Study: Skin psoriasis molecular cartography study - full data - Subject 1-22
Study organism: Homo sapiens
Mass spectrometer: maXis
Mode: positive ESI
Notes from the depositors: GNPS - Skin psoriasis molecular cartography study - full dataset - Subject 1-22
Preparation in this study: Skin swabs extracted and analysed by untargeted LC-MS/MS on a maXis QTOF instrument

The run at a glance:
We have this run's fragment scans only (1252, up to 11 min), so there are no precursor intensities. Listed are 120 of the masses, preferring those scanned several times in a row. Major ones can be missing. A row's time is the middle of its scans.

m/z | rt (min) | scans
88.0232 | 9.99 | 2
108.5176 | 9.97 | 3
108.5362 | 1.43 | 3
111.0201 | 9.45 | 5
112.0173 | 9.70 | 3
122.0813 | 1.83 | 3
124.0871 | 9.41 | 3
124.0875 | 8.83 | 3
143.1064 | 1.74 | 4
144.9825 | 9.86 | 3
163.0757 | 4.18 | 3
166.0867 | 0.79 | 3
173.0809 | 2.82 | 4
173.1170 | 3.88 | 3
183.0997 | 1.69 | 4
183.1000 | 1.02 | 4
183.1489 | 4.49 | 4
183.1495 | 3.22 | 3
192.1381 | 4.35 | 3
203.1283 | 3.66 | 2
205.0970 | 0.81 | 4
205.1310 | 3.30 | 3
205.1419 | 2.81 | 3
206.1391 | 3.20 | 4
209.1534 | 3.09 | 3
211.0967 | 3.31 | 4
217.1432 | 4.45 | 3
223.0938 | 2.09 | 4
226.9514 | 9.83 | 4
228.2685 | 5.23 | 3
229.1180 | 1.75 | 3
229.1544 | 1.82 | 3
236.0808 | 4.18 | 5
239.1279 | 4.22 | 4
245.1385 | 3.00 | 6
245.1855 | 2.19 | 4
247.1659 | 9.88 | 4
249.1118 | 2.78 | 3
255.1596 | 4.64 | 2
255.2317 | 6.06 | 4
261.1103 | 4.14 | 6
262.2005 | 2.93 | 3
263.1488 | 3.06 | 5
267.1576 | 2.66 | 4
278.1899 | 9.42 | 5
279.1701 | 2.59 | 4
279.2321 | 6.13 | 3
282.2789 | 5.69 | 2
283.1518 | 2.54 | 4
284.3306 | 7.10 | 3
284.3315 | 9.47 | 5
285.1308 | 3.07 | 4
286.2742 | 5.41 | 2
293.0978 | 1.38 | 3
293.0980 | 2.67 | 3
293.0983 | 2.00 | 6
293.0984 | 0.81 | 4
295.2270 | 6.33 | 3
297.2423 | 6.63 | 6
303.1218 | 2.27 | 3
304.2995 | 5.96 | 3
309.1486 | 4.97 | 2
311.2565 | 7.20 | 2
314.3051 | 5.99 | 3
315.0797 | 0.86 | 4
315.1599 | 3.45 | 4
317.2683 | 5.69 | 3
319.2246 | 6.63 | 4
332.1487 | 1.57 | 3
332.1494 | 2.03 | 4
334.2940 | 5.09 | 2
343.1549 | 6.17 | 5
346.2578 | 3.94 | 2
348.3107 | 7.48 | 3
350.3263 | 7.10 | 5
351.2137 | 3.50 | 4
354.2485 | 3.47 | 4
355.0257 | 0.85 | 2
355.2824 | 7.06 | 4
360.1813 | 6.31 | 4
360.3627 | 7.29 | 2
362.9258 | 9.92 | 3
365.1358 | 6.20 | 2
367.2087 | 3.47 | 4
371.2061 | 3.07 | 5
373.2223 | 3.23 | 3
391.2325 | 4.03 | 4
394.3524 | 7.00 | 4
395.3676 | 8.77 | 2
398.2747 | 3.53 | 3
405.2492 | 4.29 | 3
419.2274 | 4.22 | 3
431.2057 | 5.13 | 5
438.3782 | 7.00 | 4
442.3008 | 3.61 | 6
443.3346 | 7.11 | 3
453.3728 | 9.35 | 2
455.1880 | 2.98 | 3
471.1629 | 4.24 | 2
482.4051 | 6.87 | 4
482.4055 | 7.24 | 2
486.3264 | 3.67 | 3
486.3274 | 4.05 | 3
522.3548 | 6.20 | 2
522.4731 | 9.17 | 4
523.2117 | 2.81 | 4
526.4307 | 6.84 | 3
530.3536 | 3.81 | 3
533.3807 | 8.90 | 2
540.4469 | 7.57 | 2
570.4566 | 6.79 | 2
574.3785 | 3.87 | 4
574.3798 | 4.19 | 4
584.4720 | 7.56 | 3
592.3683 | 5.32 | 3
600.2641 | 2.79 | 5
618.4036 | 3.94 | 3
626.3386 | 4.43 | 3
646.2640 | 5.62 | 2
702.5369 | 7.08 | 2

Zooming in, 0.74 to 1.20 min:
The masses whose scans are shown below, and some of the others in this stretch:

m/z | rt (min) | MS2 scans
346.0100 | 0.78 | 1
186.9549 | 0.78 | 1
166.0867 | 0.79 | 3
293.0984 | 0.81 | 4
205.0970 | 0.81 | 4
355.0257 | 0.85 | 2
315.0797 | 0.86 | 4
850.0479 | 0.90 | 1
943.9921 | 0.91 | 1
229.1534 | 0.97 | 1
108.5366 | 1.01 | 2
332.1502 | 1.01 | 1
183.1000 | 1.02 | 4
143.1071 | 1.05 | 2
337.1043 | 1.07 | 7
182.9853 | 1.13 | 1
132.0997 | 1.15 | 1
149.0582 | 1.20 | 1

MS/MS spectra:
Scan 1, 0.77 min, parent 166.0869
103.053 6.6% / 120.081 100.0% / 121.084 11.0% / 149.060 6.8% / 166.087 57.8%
Composition C9H12NO2+; not identified further. A better scan would help confirm this.
Assigned peaks: m/z 166.087 precursor; m/z 149.060 C9H9O2+ loss of NH3; m/z 120.081 C8H10N+ loss of CH2O2; m/z 103.053 C8H7+ loss of CH5NO2

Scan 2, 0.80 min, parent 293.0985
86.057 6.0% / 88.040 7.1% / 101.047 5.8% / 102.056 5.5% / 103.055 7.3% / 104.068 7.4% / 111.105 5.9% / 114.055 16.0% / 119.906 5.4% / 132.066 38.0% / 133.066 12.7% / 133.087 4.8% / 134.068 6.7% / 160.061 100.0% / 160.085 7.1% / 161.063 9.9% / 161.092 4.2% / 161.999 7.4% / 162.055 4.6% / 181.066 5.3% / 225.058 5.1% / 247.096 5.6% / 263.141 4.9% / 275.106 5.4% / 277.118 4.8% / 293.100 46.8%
[M+H]+ of C10H16N2O8; best candidate, uncertain: EDTA, O=C(O)CN(CCN(CC(=O)O)CC(=O)O)CC(=O)O. Class: Carboxylic acids and derivatives.
Assigned peaks: m/z 293.100 precursor; m/z 162.055 C9H8NO2+; m/z 161.092 C6H13N2O3+ loss of C4H4O5; m/z 160.061 C6H10NO4+ loss of C4H7NO4; m/z 133.087 C6H13O3+ loss of C4H4N2O5; m/z 132.066 C5H10NO3+ loss of C5H7NO5; m/z 114.055 C5H8NO2+ loss of C5H9NO6; m/z 103.055 C8H7+; m/z 102.056 C4H8NO2+ loss of C6H9NO6; m/z 88.040 C3H6NO2+
Ranked candidates for C10H16N2O8 [M+H]+: EDTA, O=C(O)CN(CCN(CC(=O)O)CC(=O)O)CC(=O)O: 62%; O=COCN(CCN(CC(=O)O)CC(=O)O)COC=O: 4%; none of these: 34%

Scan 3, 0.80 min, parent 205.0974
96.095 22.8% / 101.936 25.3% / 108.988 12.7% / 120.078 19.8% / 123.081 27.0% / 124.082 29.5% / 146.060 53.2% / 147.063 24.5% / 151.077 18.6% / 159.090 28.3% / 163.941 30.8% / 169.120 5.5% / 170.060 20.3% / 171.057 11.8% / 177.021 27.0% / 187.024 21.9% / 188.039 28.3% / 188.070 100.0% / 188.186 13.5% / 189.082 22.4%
C11H13N2O2+; most likely C11H12N2O2 as [M+H]+. No structure assigned.

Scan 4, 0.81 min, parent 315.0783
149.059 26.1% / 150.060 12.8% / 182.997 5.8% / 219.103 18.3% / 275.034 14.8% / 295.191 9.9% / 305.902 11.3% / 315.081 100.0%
Elutes with scan 2, and the two masses fit one molecule, C10H16N2O8, as [M+H]+ there and [M+Na]+ here. So this ion is probably C10H16N2NaO8+.

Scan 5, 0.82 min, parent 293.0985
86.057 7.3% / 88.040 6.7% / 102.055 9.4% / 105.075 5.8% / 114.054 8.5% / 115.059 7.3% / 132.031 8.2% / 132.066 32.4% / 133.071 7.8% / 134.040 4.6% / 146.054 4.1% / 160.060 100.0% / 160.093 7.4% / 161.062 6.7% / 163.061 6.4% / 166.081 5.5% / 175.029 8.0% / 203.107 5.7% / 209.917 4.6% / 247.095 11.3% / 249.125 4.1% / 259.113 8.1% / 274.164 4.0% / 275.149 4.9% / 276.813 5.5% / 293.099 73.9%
[M+H]+ of C10H16N2O8; best candidate, uncertain: EDTA, O=C(O)CN(CCN(CC(=O)O)CC(=O)O)CC(=O)O. Class: Carboxylic acids and derivatives.
Assigned peaks: m/z 293.099 precursor; m/z 163.061 C6H11O5+ loss of C4H6N2O3; m/z 160.060 C6H10NO4+ loss of C4H7NO4; m/z 132.066 C5H10NO3+ loss of C5H7NO5; m/z 114.054 C5H8NO2+ loss of C5H9NO6; m/z 102.055 C4H8NO2+ loss of C6H9NO6; m/z 88.040 C3H6NO2+
Ranked candidates for C10H16N2O8 [M+H]+: EDTA, O=C(O)CN(CCN(CC(=O)O)CC(=O)O)CC(=O)O: 62%; O=COCN(CCN(CC(=O)O)CC(=O)O)COC=O: 6%; none of these: 32%

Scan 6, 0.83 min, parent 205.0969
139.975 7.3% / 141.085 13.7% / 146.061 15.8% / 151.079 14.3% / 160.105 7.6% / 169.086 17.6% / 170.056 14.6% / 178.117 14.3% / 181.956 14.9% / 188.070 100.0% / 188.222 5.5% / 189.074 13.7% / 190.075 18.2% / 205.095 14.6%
C11H13N2O2+; most likely C11H12N2O2 as [M+H]+. No structure assigned.

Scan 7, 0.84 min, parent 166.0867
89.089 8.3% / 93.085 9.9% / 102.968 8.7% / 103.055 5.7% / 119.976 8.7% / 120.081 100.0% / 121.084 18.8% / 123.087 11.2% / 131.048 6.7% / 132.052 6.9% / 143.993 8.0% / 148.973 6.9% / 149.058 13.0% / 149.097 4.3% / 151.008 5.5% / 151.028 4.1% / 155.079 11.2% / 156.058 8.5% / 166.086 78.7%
C9H12NO2+; most likely C9H11NO2 as [M+H]+. No structure assigned.
Assigned peaks: m/z 166.086 precursor; m/z 131.048 C9H7O+ loss of H2O + NH3; m/z 120.081 C8H10N+ loss of CH2O2; m/z 103.055 C8H7+ loss of CH5NO2
Ranked candidates: Cinnamic acid, O=C(O)C=Cc1ccccc1 as [M+NH4]+: 17%; Phenylalanine, NC(Cc1ccccc1)C(=O)O as [M+H]+: 8%; none of these: 75%

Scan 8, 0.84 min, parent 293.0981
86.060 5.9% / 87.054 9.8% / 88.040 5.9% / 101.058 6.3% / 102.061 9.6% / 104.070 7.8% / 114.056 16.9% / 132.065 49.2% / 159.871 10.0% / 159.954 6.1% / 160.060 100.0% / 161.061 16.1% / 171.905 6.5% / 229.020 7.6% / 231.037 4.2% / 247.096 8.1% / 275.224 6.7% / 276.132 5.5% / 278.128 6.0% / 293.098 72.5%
[M+H]+ of C10H16N2O8, probably EDTA, O=C(O)CN(CCN(CC(=O)O)CC(=O)O)CC(=O)O. Class: Carboxylic acids and derivatives.
Assigned peaks: m/z 293.098 precursor; m/z 160.060 C6H10NO4+ from *CCN(CC(=O)O)CC(=O)O; m/z 132.065 C5H10NO3+ loss of C5H7NO5; m/z 114.056 C5H8NO2+ loss of C5H9NO6; m/z 104.070 C4H10NO2+ loss of C6H7NO6; m/z 101.058 C5H9O2+ loss of C5H8N2O6; m/z 88.040 C3H6NO2+; m/z 86.060 C4H8NO+
Ranked candidates for C10H16N2O8 [M+H]+: EDTA, O=C(O)CN(CCN(CC(=O)O)CC(=O)O)CC(=O)O: 88%; none of these: 12%

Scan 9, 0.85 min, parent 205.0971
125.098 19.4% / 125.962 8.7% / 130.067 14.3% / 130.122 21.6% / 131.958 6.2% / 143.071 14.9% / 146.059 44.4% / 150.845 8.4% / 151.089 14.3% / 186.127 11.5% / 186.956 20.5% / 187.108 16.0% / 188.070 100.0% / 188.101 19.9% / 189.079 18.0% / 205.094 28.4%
[M+H]+ of C11H12N2O2; best candidate, uncertain: 2-(1H-indol-3-ylmethylamino)acetic acid, O=C(O)CNCc1c[nH]c2ccccc12.
Assigned peaks: m/z 189.079 C11H11NO2+•; m/z 188.070 C11H10NO2+ loss of NH3; m/z 146.059 C9H8NO+ loss of C2H5NO
Ranked candidates for C11H12N2O2 [M+H]+: 2-(1H-indol-3-ylmethylamino)acetic acid, O=C(O)CNCc1c[nH]c2ccccc12: 57%; Tryptophan, NC(Cc1c[nH]c2ccccc12)C(=O)O: 12%; none of these: 31%

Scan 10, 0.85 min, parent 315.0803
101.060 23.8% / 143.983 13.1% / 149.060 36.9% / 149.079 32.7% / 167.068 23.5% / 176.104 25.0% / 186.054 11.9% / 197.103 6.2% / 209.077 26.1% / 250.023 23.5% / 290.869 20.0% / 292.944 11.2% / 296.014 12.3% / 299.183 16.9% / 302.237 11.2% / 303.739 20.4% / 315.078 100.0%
Elutes with scan 8, and together they fit one molecule, C10H16N2O8, as [M+H]+ there and [M+Na]+ here. The ion is then C10H16N2NaO8+.

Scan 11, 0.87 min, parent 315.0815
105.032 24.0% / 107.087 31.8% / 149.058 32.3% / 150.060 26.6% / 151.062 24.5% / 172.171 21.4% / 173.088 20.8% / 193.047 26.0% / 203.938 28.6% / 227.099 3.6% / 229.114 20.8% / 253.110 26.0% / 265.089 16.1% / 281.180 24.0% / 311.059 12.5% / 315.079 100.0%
Elutes with scan 8, and together they fit one molecule, C10H16N2O8, as [M+H]+ there and [M+Na]+ here. That would make the ion C10H16N2NaO8+.

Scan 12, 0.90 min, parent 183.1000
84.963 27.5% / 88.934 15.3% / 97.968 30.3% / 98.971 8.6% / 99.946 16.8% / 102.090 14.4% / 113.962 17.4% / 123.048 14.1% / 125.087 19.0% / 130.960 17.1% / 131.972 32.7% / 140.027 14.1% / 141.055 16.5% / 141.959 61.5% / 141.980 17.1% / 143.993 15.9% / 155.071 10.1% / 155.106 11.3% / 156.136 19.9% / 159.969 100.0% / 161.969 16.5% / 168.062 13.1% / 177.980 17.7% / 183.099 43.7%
Tentative composition C10H15O3+. A better scan would help confirm this. Much of the strong signal is not assigned to this ion.

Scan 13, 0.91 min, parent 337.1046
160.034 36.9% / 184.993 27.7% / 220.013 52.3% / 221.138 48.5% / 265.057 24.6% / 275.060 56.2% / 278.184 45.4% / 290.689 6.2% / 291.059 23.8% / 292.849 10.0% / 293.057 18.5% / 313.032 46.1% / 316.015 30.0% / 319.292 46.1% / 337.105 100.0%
Tentative composition C18H18NaO5+. Another ion of the same compound would help confirm this. Much of the strong signal is not assigned to this ion.

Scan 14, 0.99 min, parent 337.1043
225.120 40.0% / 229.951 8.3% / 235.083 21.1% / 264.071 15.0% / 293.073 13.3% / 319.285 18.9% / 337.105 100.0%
Composition C18H18NaO5+; not identified further. Another ion of the same compound would help confirm this.

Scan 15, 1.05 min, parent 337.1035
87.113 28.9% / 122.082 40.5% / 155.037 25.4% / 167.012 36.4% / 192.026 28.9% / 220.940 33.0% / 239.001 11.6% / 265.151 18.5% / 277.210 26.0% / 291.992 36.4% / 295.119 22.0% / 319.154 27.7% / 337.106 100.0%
Tentative composition C18H18NaO5+. Another ion of the same compound would help confirm this. Much of the strong signal is not assigned to this ion.

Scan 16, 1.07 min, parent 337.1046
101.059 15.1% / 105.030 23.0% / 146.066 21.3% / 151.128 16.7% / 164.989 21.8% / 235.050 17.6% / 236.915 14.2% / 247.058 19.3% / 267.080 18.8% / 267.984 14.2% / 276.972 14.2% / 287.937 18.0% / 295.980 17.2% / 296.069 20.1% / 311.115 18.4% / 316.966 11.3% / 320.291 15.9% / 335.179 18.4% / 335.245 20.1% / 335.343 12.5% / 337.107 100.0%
Composition C18H18NaO5+; not identified further. Another ion of the same compound would help confirm this. Much of the strong signal is not assigned to this ion.

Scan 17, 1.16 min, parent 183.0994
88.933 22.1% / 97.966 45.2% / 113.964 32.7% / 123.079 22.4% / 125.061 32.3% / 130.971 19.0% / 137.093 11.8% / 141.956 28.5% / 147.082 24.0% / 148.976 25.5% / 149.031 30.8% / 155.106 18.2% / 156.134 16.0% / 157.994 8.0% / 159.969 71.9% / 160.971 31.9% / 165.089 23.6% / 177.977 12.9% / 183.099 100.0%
Tentative composition C6H11N6O+. A better scan would help confirm this. Much of the strong signal is not assigned to this ion.

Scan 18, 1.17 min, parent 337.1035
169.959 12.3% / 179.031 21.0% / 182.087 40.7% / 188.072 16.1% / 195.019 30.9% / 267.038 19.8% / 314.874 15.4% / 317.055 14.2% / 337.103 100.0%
Tentative composition C18H18NaO5+. Another ion of the same compound would help confirm this. Much of the strong signal is not assigned to this ion.

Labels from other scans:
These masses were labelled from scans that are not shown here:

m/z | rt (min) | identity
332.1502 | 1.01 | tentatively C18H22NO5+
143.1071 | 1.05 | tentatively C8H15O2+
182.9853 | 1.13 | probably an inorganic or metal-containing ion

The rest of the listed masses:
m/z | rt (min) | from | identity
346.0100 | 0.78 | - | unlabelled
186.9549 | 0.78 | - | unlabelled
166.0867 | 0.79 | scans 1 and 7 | probably C9H11NO2 [M+H]+
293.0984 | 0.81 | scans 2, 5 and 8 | likely EDTA, C10H16N2O8 [M+H]+, usually a lab contaminant
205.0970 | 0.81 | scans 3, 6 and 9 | tentatively 2-(1H-indol-3-ylmethylamino)acetic acid, C11H12N2O2 [M+H]+
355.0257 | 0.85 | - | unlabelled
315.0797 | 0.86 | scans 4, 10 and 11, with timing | probably [M+Na]+ of the molecule that gives 293.0984 (likely EDTA), usually a lab contaminant
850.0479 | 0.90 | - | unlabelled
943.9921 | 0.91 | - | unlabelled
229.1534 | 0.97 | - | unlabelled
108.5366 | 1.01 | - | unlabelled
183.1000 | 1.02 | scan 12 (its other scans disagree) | tentatively C10H15O3+ (the spectrum may be mixed)
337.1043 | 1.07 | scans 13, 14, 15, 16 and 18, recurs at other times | tentatively C18H18NaO5+ (the spectrum may be mixed) (perhaps background, or a peak's tail)
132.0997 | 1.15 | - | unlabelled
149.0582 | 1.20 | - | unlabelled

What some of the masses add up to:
- At 0.81 min, 2 masses probably come from one molecule, likely EDTA (C10H16N2O8), usually a lab contaminant: 293.0984 [M+H]+ and 315.0797 [M+Na]+.